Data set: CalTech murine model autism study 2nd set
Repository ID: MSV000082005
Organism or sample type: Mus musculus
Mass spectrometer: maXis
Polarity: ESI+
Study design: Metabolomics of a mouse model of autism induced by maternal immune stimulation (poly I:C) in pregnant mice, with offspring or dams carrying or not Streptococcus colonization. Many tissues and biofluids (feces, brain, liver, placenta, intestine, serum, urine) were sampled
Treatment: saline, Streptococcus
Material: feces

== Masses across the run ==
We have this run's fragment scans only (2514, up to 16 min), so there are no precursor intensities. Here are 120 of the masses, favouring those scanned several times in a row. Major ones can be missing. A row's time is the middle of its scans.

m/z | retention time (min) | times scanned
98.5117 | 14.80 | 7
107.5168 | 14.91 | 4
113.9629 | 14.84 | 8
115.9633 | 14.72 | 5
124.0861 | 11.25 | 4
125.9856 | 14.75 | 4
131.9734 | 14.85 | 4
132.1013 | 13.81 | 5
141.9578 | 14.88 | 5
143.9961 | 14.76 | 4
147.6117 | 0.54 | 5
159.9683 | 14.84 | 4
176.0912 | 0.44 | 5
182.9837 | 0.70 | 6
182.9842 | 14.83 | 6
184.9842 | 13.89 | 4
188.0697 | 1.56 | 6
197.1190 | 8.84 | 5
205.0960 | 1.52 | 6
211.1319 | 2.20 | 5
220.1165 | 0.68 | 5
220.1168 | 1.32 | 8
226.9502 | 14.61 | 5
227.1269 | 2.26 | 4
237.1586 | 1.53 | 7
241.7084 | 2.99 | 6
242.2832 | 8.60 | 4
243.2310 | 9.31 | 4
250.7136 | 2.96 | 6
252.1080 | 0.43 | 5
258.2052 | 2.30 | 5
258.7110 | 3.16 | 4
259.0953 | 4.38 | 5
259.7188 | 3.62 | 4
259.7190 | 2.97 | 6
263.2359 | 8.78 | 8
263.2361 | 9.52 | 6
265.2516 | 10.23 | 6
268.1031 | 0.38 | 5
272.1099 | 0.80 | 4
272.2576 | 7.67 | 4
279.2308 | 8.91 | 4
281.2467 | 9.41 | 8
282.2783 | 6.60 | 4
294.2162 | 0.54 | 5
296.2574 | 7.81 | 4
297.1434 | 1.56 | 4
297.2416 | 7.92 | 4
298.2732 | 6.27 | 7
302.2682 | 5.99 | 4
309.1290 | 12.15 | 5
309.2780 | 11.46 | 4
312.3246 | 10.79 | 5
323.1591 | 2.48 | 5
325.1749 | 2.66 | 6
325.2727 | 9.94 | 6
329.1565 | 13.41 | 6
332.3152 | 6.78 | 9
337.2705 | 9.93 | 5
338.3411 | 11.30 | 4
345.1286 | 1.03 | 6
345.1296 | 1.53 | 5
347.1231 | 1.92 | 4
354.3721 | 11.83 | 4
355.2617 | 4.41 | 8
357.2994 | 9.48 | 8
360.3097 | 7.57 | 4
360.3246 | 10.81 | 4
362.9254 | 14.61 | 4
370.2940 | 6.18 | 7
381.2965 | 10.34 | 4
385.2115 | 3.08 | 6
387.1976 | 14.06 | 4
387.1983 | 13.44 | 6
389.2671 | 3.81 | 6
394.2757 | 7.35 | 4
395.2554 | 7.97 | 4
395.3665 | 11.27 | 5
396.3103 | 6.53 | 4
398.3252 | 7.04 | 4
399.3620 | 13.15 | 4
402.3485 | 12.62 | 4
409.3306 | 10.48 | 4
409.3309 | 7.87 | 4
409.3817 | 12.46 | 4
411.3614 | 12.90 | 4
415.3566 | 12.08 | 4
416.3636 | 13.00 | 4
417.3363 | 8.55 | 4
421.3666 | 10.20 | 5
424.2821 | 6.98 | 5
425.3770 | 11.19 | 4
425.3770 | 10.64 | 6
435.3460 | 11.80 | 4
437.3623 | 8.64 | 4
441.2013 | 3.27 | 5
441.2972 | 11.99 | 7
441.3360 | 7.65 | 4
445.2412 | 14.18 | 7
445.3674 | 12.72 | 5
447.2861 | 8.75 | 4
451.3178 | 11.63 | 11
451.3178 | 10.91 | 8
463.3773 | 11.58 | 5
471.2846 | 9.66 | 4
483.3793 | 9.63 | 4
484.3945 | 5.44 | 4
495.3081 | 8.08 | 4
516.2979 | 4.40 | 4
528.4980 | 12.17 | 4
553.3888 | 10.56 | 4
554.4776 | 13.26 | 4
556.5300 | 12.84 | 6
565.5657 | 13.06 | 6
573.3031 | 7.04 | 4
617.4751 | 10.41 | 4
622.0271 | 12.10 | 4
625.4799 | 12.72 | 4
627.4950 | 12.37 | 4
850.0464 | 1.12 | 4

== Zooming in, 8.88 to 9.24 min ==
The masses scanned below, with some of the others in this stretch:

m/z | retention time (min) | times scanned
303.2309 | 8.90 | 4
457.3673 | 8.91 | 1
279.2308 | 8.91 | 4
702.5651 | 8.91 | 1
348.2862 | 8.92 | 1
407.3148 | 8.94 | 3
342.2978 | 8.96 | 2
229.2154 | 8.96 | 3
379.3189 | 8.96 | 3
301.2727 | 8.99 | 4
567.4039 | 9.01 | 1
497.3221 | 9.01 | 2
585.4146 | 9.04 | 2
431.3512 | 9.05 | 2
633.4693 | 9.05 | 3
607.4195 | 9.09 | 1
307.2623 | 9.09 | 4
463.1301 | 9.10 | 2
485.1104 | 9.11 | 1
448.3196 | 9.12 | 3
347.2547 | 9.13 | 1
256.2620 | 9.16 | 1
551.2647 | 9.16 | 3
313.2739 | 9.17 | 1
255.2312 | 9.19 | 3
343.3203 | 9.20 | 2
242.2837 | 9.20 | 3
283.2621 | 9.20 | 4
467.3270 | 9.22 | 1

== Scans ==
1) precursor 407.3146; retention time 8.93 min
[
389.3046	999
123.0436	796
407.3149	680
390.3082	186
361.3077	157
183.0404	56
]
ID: Best ion formula, uncertain: C25H43O4+. This scan alone may not settle the call. Estimated probability 0.88.
Peak formulas, by exact mass:
- 407.3149 C25H43O4+ precursor
- 389.3046 C25H41O3+ (loss of H2O)
- 361.3077 C24H41O2+ (loss of CH2O2)
- 123.0436 C7H7O2+

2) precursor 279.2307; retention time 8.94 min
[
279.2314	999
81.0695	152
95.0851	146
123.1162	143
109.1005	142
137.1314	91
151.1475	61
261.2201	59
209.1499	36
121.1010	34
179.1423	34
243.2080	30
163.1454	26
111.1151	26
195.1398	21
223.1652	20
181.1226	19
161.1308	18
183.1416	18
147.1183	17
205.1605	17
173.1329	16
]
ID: Likely the lipid FA 18:3 (C18H30O2, [M+H]+). Estimated probability 0.79.
Peak formulas, by exact mass:
- 279.2314 C18H31O2+ precursor
- 261.2201 C18H29O+ (loss of H2O)
- 179.1423 C12H19O+ (loss of C6H12O)
- 161.1308 C12H17+ (loss of C6H14O2)
- 151.1475 C11H19+ (loss of C7H12O2)
- 137.1314 C10H17+ (loss of C8H14O2)
- 123.1162 C9H15+ (loss of C9H16O2)
- 121.1010 C9H13+ (loss of C9H18O2)
- 109.1005 C8H13+ (loss of C10H18O2)
- 95.0851 C7H11+ (loss of C11H20O2)
- 81.0695 C6H9+ (loss of C12H22O2)

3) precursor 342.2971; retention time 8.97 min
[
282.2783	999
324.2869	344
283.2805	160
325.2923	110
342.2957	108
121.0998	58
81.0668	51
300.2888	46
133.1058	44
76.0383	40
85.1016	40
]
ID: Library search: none. Formula: undetermined. Losses from the precursor: H2O to 324.2869. Low-mass fragments fit 121.0998 C9H13+.

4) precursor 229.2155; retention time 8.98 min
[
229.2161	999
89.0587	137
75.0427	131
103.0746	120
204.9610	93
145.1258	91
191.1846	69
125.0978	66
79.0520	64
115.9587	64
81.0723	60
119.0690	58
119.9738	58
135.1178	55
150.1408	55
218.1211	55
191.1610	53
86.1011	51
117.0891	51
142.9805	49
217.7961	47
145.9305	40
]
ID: C14H29O2+; most likely C14H28O2 as [M+H]+. No structure assigned.

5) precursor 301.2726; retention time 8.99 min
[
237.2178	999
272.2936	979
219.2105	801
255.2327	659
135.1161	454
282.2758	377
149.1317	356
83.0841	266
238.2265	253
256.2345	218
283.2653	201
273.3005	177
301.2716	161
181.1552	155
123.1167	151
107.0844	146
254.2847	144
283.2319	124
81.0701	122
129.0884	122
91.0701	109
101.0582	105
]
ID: The ion is C18H37O3+.

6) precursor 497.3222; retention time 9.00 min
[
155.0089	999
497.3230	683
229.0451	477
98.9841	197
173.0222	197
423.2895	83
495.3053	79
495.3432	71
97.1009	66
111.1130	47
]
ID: Likely the lipid LPG O-18:1 (C24H49O8P, [M+H]+). Estimated probability 0.88.
Peak formulas, by exact mass:
- 497.3230 C24H50O8P+ precursor
- 229.0451 C6H14O7P+
- 155.0089 C3H8O5P+
- 98.9841 H4O4P+
- 97.1009 C7H13+

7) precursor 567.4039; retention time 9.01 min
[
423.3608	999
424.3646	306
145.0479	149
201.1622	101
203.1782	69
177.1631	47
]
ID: Best ion formula, uncertain: C36H55O5+. Estimated probability 0.88. Likely class: Prenol lipids.
Peak formulas, by exact mass:
- 423.3608 C30H47O+ (loss of C6H8O4)
- 203.1782 C15H23+
- 201.1622 C15H21+
- 177.1631 C13H21+
- 145.0479 C6H9O4+
Candidates for C36H56O6 [M+H-H2O]+, with the chance of each:
- CC1=C(O)C(=O)CC(OC2CC(C)(C)CC3C4=CCC5C6(C)CCC(O)C(C)(CO)C6CCC5(C)C4(C)CCC23C)O1, p=14%
- none of these, p=86%

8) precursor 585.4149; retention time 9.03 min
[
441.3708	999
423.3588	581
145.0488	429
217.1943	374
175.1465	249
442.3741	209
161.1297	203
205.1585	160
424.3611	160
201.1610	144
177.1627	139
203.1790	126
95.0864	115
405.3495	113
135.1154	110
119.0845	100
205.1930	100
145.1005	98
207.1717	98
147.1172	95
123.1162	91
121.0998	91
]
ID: Best ion formula, uncertain: C36H57O6+. Estimated probability 0.86.
Peak formulas, by exact mass:
- 441.3708 C30H49O2+ (loss of C6H8O4)
- 423.3588 C30H47O+ (loss of C6H10O5)
- 405.3495 C30H45+ (loss of C6H12O6)
- 217.1943 C16H25+
- 205.1585 C14H21O+
- 203.1790 C15H23+
- 177.1627 C13H21+
- 175.1465 C13H19+
- 145.1005 C11H13+
- 145.0488 C6H9O4+
- 135.1154 C10H15+
- 123.1162 C9H15+
- 121.0998 C9H13+
- 119.0845 C9H11+

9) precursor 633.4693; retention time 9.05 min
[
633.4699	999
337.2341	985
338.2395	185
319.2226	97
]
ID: C36H66NaO7+; most likely C36H66O7 as [M+Na]+. No structure assigned. Estimated probability 0.71.
Peak formulas, by exact mass:
- 633.4699 C36H66NaO7+ precursor
- 319.2226 C18H32NaO3+
Candidates for C36H66O7 [M+Na]+, with the chance of each:
- CCCCCC=CCC(O)C(O)CCCCCCCC(=O)OC(CCCCCCCC(=O)O)C(O)CC=CCCCCC (in silico), p=6%
- CCCCCC=CCC(O)C(O)CCCCCCCC(=O)OC(CC=CCCCCC)C(O)CCCCCCCC(=O)O (in silico), p=3%
- CCCCCCC(O)CC=CCCCCCCC(O)C(=O)OC(CCCCCCC=CCC(O)CCCCCC)C(=O)O (in silico), p=3%
- none of these, p=88%

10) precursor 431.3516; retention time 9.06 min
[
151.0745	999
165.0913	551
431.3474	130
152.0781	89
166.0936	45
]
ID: C28H47O3+; most likely C28H46O3 as [M+H]+. No structure assigned. Estimated probability 0.79. Likely class: Prenol lipids. This scan alone may not settle the call.
Peak formulas, by exact mass:
- 431.3474 C28H47O3+ precursor
- 151.0745 C9H11O2+
Candidates for C28H46O3 [M+H]+, with the chance of each:
- Cc1c(O)cc2c(c1C)OC(C)(CCCC(C)CCCC(C)CCCC(C)C=O)CC2 (in silico), p=6%
- Cc1c(O)cc2c(c1C)OC(C)(CCCC(C)CCCC(C)CCCC(C)C)CC2=O, p=3%
- Cc1c(O)cc2c(c1C)OC(C)(CCCC(C)CCCC(C)CCC1OC1(C)C)CC2 (in silico), p=3%
- none of these, p=88%

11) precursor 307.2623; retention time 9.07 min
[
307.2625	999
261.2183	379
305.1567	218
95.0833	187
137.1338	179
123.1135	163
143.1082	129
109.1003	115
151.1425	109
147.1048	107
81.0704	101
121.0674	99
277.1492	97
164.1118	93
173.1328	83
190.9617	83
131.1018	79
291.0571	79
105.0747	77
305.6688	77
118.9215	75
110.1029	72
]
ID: Best ion formula, uncertain: C20H35O2+.

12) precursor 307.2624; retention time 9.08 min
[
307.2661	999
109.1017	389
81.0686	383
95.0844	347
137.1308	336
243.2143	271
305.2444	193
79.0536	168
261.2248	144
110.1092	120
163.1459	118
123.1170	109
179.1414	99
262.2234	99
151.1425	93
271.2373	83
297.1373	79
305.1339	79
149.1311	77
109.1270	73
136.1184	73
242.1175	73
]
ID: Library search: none. Formula: undetermined. Low-mass fragments fit 149.1311 C11H17+, 95.0844 C7H11+, 79.0536 C6H7+.

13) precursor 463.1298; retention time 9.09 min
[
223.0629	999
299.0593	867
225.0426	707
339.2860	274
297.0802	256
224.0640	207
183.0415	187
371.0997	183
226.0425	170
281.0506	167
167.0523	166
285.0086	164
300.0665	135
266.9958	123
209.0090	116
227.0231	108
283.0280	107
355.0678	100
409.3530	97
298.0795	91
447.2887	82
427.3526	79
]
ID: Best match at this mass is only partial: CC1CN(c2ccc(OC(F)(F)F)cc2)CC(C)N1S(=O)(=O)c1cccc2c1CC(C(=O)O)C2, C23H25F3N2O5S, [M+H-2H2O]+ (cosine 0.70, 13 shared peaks). Formula: undetermined.

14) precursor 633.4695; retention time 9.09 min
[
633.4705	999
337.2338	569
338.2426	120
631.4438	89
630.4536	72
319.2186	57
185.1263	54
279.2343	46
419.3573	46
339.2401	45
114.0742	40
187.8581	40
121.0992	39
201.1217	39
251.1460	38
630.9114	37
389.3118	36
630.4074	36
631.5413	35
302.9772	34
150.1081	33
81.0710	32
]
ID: Best ion formula, uncertain: C36H66NaO7+. This scan alone may not settle the call. Estimated probability 0.69.
Peak formulas, by exact mass:
- 633.4705 C36H66NaO7+ precursor
- 337.2338 C18H34NaO4+

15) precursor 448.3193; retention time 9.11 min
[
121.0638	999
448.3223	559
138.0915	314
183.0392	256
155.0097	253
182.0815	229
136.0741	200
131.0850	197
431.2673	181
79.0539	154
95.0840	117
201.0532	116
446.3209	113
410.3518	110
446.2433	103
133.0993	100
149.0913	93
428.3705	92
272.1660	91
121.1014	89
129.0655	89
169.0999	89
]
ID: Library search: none. Formula: undetermined. Low-mass fragments fit 169.0999 C13H13+, 149.0913 C5H13N2O3+, 131.0850 C10H11+, 129.0655 C5H9N2O2+, 79.0539 C6H7+.

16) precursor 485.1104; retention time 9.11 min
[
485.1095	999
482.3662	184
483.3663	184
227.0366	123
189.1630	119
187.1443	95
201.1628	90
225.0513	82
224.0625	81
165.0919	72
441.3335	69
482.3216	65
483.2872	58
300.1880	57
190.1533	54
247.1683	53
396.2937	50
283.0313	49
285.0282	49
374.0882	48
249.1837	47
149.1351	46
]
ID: The ion is C23H21F3N2NaO3S+. This ion alone may not settle the call.

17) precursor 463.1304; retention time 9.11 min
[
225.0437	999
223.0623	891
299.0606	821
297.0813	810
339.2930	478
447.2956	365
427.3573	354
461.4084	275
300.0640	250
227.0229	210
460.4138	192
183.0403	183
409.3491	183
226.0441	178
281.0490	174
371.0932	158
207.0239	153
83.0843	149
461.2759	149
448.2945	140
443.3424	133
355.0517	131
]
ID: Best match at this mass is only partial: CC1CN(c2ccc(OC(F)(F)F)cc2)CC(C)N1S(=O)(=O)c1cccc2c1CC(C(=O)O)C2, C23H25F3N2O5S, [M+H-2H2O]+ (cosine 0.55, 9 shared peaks). Formula: undetermined.

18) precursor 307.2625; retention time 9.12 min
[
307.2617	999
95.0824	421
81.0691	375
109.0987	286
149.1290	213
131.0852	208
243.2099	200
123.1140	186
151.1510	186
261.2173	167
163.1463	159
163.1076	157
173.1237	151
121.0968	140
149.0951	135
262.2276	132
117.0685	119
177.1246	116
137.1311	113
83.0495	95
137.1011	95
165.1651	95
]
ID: The ion is C20H35O2+.

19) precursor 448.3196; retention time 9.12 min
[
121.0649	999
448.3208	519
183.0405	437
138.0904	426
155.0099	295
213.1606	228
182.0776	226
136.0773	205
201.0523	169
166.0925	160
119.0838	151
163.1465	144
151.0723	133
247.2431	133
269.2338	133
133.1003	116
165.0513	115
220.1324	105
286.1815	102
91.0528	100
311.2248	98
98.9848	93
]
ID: Best ion formula, uncertain: C30H42NO2+.

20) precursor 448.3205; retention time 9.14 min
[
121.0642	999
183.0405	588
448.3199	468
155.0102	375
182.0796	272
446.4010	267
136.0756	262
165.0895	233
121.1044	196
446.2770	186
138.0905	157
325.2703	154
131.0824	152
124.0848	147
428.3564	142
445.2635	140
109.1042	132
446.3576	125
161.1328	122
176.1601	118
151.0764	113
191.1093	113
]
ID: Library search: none. Formula: undetermined. Low-mass fragments fit 138.0905 C8H12NO+, 136.0756 C8H10NO+, 121.0642 C8H9O+. Commonly read as 136.0756 (tyrosine immonium), though other structures fit.

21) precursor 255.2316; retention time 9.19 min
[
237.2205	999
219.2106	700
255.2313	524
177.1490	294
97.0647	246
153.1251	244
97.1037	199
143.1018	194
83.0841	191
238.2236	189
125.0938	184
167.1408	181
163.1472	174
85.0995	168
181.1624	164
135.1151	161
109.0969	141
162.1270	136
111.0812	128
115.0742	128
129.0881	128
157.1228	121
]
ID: The ion is C16H31O2+. This scan alone may not settle the call.

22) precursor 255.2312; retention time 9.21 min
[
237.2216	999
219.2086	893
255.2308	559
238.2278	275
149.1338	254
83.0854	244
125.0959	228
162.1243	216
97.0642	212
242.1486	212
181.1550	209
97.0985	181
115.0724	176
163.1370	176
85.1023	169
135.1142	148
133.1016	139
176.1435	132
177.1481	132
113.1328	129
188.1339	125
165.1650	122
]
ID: The ion is C16H31O2+.

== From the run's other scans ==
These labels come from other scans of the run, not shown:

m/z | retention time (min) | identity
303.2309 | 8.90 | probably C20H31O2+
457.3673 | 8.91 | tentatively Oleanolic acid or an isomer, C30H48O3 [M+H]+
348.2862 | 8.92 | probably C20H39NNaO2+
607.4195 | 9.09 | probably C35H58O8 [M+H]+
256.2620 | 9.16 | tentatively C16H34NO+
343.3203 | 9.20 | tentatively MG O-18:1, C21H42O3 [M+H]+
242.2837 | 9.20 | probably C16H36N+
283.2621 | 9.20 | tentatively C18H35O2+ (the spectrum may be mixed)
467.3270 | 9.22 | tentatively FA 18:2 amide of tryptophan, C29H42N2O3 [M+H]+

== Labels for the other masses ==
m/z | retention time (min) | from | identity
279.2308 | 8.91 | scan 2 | likely FA 18:3, C18H30O2 [M+H]+
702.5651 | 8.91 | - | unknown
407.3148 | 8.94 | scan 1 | tentatively C25H43O4+
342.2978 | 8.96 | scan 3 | unknown
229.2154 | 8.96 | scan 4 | probably C14H28O2 [M+H]+
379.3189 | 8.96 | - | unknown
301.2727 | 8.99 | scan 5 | probably C18H37O3+
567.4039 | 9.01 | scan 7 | tentatively C36H55O5+
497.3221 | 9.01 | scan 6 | likely LPG O-18:1, C24H49O8P [M+H]+
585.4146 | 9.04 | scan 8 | tentatively C36H57O6+
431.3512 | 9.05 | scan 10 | probably C28H46O3 [M+H]+
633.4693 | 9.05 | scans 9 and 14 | probably C36H66O7 [M+Na]+
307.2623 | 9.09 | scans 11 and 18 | tentatively C20H35O2+
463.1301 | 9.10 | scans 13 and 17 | unknown
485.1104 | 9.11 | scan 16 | probably C23H21F3N2NaO3S+
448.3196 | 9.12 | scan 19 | tentatively C30H42NO2+
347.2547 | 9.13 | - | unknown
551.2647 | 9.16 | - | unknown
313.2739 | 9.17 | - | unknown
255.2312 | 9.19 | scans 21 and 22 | probably C16H31O2+